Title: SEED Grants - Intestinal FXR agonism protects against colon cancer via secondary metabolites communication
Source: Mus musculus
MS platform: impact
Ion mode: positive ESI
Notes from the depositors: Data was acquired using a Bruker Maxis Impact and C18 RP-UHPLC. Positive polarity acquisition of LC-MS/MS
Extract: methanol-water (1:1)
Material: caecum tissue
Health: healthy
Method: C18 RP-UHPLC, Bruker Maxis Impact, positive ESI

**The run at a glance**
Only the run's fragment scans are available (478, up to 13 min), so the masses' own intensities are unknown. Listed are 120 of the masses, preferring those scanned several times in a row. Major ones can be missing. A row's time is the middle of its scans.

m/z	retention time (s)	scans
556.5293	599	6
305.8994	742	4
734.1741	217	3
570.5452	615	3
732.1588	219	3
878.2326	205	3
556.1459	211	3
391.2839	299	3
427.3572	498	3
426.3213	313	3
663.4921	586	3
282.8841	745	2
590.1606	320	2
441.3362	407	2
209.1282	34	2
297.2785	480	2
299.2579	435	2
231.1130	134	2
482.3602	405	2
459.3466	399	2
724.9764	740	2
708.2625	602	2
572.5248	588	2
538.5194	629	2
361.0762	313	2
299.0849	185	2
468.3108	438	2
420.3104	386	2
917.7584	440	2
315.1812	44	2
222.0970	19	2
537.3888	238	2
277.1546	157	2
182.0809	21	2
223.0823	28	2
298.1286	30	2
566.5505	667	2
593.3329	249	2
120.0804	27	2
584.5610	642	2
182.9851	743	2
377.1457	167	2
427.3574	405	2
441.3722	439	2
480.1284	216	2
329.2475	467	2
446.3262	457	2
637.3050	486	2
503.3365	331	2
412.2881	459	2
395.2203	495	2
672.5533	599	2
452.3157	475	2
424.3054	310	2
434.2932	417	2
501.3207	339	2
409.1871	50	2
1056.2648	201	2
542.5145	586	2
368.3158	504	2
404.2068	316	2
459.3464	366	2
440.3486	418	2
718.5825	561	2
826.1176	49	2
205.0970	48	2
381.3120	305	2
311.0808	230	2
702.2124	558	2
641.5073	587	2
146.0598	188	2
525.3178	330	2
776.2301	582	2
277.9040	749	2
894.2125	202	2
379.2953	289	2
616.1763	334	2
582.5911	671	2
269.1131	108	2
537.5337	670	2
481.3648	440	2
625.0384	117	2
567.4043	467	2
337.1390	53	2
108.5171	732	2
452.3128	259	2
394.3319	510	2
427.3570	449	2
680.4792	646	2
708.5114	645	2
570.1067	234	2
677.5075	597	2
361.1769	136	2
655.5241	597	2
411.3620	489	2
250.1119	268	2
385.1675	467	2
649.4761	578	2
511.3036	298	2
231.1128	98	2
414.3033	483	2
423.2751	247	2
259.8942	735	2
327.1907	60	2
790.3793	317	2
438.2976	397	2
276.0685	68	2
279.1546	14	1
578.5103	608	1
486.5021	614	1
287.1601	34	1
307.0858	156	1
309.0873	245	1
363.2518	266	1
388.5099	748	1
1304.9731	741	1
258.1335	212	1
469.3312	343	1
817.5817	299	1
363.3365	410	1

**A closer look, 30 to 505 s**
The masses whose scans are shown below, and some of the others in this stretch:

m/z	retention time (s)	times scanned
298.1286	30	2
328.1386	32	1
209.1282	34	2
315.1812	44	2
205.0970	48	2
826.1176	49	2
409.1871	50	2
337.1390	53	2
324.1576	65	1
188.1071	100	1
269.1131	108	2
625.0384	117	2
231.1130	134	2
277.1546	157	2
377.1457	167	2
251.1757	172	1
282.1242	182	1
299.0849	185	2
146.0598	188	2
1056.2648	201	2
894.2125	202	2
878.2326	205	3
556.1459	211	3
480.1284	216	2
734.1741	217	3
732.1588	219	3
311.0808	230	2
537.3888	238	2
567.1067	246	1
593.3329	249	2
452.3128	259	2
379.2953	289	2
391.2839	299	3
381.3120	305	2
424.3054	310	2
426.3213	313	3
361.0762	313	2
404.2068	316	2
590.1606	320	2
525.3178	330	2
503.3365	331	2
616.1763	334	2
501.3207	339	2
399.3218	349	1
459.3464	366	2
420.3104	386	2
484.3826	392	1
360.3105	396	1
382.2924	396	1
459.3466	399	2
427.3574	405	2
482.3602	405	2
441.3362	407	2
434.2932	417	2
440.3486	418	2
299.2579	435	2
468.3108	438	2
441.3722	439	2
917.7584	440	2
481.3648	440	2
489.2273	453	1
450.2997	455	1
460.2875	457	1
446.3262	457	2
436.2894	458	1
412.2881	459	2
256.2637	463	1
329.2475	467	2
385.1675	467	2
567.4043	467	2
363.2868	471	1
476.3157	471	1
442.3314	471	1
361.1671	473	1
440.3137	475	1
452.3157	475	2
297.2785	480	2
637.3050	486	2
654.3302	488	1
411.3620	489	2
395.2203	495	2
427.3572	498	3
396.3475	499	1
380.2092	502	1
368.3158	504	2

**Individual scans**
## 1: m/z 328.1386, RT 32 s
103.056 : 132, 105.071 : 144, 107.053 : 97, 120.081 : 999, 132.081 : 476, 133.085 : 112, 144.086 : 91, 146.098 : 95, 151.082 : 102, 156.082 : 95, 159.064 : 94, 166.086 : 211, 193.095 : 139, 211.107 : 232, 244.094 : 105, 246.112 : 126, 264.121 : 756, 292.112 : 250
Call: C15H22NO7+; most likely C15H21NO7 as [M+H]+. No structure assigned. Confidence 0.82.
Assigned peaks: 120.081 C8H10N+; 132.081 C9H10N+; 166.086 C9H12NO2+; 244.094 C11H16O6+•; 246.112 C14H16NO3+

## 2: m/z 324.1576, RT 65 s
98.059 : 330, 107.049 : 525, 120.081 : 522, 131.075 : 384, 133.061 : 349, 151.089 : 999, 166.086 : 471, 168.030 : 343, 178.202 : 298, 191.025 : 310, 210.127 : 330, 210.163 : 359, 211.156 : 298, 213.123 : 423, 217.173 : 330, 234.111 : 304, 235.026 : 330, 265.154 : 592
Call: Small ions: 120.081 C8H10N+, 107.049 C7H7O+. Possible markers: 120.081 (phenylalanine immonium). No confident formula. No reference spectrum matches.

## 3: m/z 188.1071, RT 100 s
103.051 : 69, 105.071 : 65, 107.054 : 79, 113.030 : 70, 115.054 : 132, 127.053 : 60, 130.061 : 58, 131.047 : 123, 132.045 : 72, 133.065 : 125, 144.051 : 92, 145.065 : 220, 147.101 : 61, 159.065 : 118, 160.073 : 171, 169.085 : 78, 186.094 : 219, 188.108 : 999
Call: Ion formula probably C12H14NO+.

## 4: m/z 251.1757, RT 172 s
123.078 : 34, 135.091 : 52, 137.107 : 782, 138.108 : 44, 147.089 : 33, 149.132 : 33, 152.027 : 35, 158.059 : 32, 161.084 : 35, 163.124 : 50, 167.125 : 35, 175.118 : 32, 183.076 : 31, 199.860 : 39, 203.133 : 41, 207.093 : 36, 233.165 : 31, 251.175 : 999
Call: Ion formula probably C14H23N2O2+. A better scan would help confirm this. Confidence 0.87.
Assigned peaks: 135.091 C8H11N2+; 137.107 C8H13N2+; 149.132 C11H17+; 233.165 C14H21N2O+ loss of H2O; 251.175 C14H23N2O2+ (precursor)

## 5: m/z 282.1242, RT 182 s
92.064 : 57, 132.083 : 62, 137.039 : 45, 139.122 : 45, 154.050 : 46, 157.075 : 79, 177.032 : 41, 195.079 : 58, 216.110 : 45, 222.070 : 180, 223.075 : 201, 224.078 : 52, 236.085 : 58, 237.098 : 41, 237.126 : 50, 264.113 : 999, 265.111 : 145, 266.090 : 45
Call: Neutral losses: H2O to 264.113. Small ions: 157.075 C10H9N2+. Tentative formulas, best first: C16H16N3O2+ 0.46. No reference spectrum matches.

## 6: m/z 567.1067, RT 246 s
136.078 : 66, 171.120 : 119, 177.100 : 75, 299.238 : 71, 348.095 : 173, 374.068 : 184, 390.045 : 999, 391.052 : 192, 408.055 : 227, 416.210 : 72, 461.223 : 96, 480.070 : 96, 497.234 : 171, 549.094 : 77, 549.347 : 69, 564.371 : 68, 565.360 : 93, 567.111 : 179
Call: Tentative formulas, best first: C27H23N2O10S+ 0.25. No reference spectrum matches.

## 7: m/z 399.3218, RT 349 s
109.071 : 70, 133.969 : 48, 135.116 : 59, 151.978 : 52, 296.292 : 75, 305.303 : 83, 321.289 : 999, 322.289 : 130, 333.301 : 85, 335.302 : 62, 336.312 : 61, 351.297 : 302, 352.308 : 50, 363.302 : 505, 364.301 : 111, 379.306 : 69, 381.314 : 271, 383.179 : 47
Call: C22H43N2O4+; most likely C22H42N2O4 as [M+H]+. No structure assigned.

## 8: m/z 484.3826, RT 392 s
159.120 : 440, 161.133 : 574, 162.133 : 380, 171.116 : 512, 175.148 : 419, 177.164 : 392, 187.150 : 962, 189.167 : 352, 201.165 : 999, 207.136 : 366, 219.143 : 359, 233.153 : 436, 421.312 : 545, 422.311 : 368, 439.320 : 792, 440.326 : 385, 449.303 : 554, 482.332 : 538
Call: No confident formula. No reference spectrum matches.

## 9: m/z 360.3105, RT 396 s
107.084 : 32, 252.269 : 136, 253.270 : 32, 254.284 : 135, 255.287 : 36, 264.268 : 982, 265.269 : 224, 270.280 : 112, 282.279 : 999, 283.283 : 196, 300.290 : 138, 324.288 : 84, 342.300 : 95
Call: A weak lead: Cer 20:0;O3, C20H41NO4, [M+H]+. Confidence 0.69.
Assigned peaks: 252.269 C17H34N+; 254.284 C17H36N+; 264.268 C18H34N+; 282.279 C18H36NO+ loss of C2H6O3; 300.290 C18H38NO2+ loss of C2H4O2; 324.288 C20H38NO2+ loss of 2 H2O; 342.300 C20H40NO3+ loss of H2O

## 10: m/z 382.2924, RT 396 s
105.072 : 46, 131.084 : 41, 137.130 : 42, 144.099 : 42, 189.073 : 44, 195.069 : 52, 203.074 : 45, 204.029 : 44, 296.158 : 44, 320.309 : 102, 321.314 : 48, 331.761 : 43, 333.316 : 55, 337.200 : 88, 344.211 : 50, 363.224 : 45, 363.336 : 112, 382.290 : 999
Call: Elutes with scan 9, and the two masses fit one molecule, C20H41NO4, as [M+H]+ there and [M+Na]+ here. So this ion is probably C20H41NNaO4+.

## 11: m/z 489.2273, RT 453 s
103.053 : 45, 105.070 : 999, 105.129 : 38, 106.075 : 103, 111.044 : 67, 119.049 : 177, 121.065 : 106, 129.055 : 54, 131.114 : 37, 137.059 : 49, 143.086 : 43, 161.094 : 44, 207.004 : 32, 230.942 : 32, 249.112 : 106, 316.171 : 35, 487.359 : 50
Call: Ion formula probably C30H33O6+. Another ion of the same compound would help confirm this. Confidence 0.74.
Assigned peaks: 103.053 C8H7+; 105.070 C8H9+; 111.044 C6H7O2+; 119.049 C8H7O+; 121.065 C8H9O+; 129.055 C6H9O3+; 137.059 C8H9O2+; 249.112 C14H17O4+

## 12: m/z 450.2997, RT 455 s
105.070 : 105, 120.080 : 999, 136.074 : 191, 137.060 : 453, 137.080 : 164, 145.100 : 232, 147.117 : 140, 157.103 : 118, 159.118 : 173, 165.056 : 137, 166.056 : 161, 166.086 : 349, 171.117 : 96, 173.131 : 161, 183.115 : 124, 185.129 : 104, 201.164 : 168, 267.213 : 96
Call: Probably FA 20:5 amide of phenylalanine, C29H39NO3, as [M+H]+. Confidence 0.76.
Assigned peaks: 105.070 C8H9+; 120.080 C8H10N+; 137.060 C8H9O2+; 147.117 C11H15+; 165.056 C12H7N+•; 166.086 C9H12NO2+; 171.117 C13H15+; 201.164 C15H21+

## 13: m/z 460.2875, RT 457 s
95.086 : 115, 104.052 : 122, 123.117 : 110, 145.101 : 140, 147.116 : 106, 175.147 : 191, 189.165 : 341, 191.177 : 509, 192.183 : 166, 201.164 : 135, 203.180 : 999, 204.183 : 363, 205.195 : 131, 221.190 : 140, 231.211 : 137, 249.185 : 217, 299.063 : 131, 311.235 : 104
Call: Small ions: 147.116 C11H15+, 145.101 C11H13+, 95.086 C7H11+. No confident formula. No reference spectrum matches.

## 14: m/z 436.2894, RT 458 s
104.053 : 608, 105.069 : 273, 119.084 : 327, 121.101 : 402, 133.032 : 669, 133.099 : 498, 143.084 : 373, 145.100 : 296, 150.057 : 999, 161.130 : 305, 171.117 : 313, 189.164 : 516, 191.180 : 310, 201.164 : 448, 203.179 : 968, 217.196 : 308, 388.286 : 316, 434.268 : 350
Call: Neutral losses: CH4S to 388.286. Small ions: 121.101 C9H13+. No confident formula. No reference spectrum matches.

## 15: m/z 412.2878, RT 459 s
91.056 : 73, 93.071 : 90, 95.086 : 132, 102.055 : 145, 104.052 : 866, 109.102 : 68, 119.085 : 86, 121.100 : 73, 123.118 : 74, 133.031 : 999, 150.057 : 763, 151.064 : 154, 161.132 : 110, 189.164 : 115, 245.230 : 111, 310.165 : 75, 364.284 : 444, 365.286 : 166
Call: A weak lead: FA 18:2 amide of methionine, C23H41NO3S, [M+H]+. Confidence 0.58.
Assigned peaks: 95.086 C7H11+; 102.055 C4H8NO2+; 104.052 C4H10NS+; 119.085 C9H11+; 133.031 C5H9O2S+; 150.057 C5H12NO2S+; 161.132 C12H17+; 189.164 C14H21+; 245.230 C15H33S+; 364.284 C22H38NO3+ loss of CH4S

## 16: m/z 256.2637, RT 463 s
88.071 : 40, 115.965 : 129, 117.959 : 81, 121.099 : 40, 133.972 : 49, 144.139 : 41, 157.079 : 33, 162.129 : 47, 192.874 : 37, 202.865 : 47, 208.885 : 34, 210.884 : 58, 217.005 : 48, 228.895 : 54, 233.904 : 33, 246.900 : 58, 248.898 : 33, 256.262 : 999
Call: The ion is C16H34NO+. A better scan would help confirm this.

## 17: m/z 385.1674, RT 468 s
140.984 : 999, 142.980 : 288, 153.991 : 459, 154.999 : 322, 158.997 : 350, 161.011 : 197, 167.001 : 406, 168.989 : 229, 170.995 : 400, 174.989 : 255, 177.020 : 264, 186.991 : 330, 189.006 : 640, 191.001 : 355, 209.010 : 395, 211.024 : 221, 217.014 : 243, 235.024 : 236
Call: Reads as metal adduct ion. Confidence 0.65.

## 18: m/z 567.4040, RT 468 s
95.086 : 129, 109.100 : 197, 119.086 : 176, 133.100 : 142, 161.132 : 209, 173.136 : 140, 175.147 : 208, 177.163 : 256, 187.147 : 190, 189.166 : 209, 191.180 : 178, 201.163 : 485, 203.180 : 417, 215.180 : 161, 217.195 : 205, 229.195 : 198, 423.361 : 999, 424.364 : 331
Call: Ion formula probably C36H55O5+. Confidence 0.88.
Structure candidates for C36H56O6 [M+H-H2O]+, most likely first: CC1=C(O)C(=O)CC(OC2CC(C)(C)CC3C4=CCC5C6(C)CCC(O)C(C)(CO)C6CCC5(C)C4(C)CCC23C)O1 0.14; other 0.86
Assigned peaks: 95.086 C7H11+; 109.100 C8H13+; 119.086 C9H11+; 133.100 C10H13+; 161.132 C12H17+; 175.147 C13H19+; 177.163 C13H21+; 187.147 C14H19+; 201.163 C15H21+; 203.180 C15H23+; 217.195 C16H25+; 229.195 C17H25+; 423.361 C30H47O+

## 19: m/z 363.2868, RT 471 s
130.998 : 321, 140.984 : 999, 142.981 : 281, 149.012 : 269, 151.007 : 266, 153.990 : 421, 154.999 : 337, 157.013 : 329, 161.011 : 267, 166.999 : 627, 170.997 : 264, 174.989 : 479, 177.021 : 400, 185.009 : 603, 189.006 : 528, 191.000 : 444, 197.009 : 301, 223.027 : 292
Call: Small ions: 157.013 C6H5O5+. No confident formula. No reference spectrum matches.

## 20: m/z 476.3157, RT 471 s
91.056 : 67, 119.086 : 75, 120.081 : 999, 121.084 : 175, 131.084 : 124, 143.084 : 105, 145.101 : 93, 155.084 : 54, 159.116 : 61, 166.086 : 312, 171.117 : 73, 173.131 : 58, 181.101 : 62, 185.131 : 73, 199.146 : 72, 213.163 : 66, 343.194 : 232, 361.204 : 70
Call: Probably FA 22:6 amide of phenylalanine, C31H41NO3, as [M+H]+. Confidence 0.72.
Assigned peaks: 119.086 C9H11+; 120.081 C8H10N+; 145.101 C11H13+; 159.116 C12H15+; 166.086 C9H12NO2+; 171.117 C13H15+; 181.101 C14H13+; 185.131 C14H17+; 213.163 C16H21+

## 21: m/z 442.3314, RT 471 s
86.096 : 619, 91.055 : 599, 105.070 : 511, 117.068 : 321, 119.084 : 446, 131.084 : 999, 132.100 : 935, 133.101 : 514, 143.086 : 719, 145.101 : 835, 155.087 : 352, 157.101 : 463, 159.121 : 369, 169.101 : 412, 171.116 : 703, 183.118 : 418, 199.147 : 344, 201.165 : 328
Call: A weak lead: FA 22:6 amide of leucine, C28H43NO3, [M+H]+.

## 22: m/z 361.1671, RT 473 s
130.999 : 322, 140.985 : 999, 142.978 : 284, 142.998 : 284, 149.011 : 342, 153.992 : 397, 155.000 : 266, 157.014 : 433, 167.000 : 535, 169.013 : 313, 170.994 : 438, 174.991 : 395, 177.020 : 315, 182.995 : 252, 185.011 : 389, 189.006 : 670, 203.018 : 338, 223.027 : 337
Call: Reads as metal adduct ion. Confidence 0.82.

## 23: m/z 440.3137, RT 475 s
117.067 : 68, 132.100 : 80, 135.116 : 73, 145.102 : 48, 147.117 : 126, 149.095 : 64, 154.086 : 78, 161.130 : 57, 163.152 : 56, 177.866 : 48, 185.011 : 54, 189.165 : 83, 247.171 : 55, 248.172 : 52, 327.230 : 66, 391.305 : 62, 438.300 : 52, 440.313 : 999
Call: The ion is C26H43NNaO3+. Another ion of the same compound would help confirm this.

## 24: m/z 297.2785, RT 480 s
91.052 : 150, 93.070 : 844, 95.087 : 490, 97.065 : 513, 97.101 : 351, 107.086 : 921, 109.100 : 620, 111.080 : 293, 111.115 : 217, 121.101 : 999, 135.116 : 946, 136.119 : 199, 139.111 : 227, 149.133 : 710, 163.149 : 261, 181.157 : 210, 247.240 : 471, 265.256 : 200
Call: C19H37O2+; most likely C19H36O2 as [M+H]+. No structure assigned. Confidence 0.80. Likely class: Fatty Acyls.
Assigned peaks: 93.070 C7H9+; 97.065 C6H9O+; 97.101 C7H13+; 107.086 C8H11+; 111.080 C7H11O+; 121.101 C9H13+; 135.116 C10H15+; 139.111 C9H15O+; 149.133 C11H17+

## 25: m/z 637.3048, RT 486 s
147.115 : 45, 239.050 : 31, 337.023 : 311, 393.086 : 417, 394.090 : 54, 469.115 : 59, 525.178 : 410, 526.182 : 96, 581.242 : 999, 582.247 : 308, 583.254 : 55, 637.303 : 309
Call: Ion formula probably C33H51O8P2+. Confidence 0.58.
Structure candidates for C33H50O8P2 [M+H]+, most likely first: CC(C)(C)c1ccc(OP2(=O)OCC3(CO2)COP(=O)(Oc2ccc(C(C)(C)C)cc2C(C)(C)C)OC3)c(C(C)(C)C)c1 0.47; other 0.53
Assigned peaks: 337.023 C11H15O8P2+; 393.086 C15H23O8P2+; 469.115 C21H27O8P2+; 525.178 C25H35O8P2+; 581.242 C29H43O8P2+ loss of C4H8; 637.303 C33H51O8P2+ (precursor)

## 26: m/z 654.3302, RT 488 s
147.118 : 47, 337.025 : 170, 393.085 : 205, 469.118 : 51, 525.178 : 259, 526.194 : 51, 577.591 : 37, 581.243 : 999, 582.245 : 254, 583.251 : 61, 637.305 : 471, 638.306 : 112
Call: Tentative formulas, best first: C42H44N3O4+ 0.14. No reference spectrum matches.

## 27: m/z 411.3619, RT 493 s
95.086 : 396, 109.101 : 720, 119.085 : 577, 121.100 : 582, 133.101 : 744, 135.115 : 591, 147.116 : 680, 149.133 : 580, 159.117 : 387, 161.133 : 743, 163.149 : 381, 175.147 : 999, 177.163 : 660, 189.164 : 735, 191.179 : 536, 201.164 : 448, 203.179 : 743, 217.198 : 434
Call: C29H47O+; most likely C29H46O as [M+H]+. No structure assigned. Confidence 0.83.
Structure candidates for C29H46O [M+H]+, most likely first: CC1(C)CCC2CCC3(C)C(=CCC4C5(C)CCC(=O)C(C)(C)C5CCC43C)C2C1 0.29; CC1CCC2(C)CCC3(C)C(=CCC4C5(C)CCC(=O)C(C)C5CCC43C)C2C1C 0.03; other 0.68
Assigned peaks: 109.101 C8H13+; 119.085 C9H11+; 121.100 C9H13+; 133.101 C10H13+; 147.116 C11H15+; 149.133 C11H17+; 159.117 C12H15+; 175.147 C13H19+; 177.163 C13H21+; 189.164 C14H21+; 191.179 C14H23+; 201.164 C15H21+; 203.179 C15H23+

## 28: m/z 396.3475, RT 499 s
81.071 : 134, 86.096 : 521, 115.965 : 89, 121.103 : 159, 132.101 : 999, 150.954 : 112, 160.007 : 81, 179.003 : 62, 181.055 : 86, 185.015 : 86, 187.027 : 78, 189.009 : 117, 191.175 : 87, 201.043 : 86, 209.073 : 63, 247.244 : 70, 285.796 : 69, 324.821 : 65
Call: Probably FA 18:1 amide of leucine, C24H45NO3, as [M+H]+. Confidence 0.76.
Assigned peaks: 81.071 C6H9+; 86.096 C5H12N+; 132.101 C6H14NO2+

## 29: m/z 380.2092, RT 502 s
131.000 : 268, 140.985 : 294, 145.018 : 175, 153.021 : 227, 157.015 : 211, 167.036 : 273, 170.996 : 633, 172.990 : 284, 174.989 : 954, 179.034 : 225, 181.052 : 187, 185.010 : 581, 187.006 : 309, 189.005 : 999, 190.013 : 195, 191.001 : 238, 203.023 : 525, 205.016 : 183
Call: Reads as metal adduct ion. Confidence 0.60.

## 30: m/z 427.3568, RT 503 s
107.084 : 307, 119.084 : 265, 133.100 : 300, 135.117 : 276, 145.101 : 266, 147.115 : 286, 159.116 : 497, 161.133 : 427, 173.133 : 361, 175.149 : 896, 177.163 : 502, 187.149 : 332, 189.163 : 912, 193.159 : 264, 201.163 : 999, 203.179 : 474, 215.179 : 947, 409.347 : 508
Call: Tentative formulas, best first: C29H47O2+ 0.92. If C29H47O2+: assigned ions: 215.179 C16H23+, 203.179 C15H23+, 201.163 C15H21+, 193.159 C13H21O+, 189.163 C14H21+, 187.149 C14H19+, 177.163 C13H21+, 173.133 C13H17+, 161.133 C12H17+, 159.116 C12H15+, 145.101 C11H13+, 135.117 C10H15+, 133.100 C10H13+, 119.084 C9H11+, 107.084 C8H11+. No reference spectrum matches.

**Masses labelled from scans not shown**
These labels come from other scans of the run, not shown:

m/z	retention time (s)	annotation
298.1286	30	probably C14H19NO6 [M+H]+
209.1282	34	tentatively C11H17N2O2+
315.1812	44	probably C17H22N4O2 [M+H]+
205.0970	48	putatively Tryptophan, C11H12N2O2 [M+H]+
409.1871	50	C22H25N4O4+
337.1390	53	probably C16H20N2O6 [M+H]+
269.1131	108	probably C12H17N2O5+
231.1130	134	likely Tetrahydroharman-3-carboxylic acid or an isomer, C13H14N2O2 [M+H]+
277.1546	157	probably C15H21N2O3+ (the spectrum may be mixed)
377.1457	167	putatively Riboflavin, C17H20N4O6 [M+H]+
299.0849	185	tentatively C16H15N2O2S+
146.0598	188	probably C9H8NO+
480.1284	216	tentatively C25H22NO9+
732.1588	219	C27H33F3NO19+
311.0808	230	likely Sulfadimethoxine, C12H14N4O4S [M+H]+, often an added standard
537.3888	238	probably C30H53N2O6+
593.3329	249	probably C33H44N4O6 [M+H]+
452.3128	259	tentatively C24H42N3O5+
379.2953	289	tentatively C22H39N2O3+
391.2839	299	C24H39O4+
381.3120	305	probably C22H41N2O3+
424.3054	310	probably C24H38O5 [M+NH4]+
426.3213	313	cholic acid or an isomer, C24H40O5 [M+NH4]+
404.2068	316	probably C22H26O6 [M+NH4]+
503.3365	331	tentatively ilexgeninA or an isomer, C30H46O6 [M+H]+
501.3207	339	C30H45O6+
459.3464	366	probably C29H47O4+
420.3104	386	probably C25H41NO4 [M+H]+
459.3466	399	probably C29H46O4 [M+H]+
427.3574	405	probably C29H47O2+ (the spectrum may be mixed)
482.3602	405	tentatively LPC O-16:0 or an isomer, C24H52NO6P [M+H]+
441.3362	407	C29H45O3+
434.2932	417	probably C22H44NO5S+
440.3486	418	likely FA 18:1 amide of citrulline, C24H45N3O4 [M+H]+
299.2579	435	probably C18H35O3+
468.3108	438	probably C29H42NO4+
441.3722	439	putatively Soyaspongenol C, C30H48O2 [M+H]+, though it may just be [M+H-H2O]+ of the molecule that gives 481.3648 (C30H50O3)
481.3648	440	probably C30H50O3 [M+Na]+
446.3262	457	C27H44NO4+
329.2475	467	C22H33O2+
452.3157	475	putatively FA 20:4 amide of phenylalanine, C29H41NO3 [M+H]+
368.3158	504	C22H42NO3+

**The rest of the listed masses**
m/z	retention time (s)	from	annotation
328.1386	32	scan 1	probably C15H21NO7 [M+H]+
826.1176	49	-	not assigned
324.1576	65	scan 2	not assigned
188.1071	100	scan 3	tentatively C12H14NO+
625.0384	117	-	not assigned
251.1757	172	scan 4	tentatively C14H23N2O2+
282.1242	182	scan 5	not assigned
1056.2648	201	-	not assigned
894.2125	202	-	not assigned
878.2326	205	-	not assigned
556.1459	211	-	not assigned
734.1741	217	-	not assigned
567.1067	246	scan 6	not assigned
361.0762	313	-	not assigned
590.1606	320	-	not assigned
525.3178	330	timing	probably [M+Na]+ of the molecule that gives 503.3365 (tentatively ilexgeninA or an isomer)
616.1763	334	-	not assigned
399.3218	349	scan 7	probably C22H42N2O4 [M+H]+
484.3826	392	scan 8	not assigned
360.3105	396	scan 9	tentatively Cer 20:0;O3, C20H41NO4 [M+H]+
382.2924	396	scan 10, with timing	probably [M+Na]+ of the molecule that gives 360.3105 (tentatively Cer 20:0;O3)
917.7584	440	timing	probably [2M+H]+ of the molecule that gives 481.3648 (C30H50O3)
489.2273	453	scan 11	tentatively C30H33O6+
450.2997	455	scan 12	likely FA 20:5 amide of phenylalanine, C29H39NO3 [M+H]+
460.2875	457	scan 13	not assigned
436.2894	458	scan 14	not assigned
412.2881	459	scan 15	tentatively FA 18:2 amide of methionine, C23H41NO3S [M+H]+
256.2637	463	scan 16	probably C16H34NO+
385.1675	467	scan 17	probably a metal adduct ion
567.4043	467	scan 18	tentatively C36H55O5+
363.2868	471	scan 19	not assigned
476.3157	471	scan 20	likely FA 22:6 amide of phenylalanine, C31H41NO3 [M+H]+
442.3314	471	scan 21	tentatively FA 22:6 amide of leucine, C28H43NO3 [M+H]+
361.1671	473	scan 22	probably a metal adduct ion
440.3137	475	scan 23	probably C26H43NNaO3+
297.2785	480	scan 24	probably C19H36O2 [M+H]+
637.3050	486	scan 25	tentatively C33H51O8P2+
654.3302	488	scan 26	not assigned
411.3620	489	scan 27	probably C29H46O [M+H]+
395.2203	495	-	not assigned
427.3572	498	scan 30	not assigned
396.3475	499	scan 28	likely FA 18:1 amide of leucine, C24H45NO3 [M+H]+
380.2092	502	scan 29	probably a metal adduct ion

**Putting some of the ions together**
- At 331 s, 2 masses probably come from one molecule, tentatively ilexgeninA or an isomer (C30H46O6): 503.3365 [M+H]+ and 525.3178 [M+Na]+.
- At 396 s, 2 masses probably come from one molecule, tentatively Cer 20:0;O3 (C20H41NO4): 360.3105 [M+H]+ and 382.2924 [M+Na]+.
- At 440 s, 2 masses probably come from one molecule, C30H50O3: 481.3648 [M+Na]+ and 917.7584 [2M+H]+.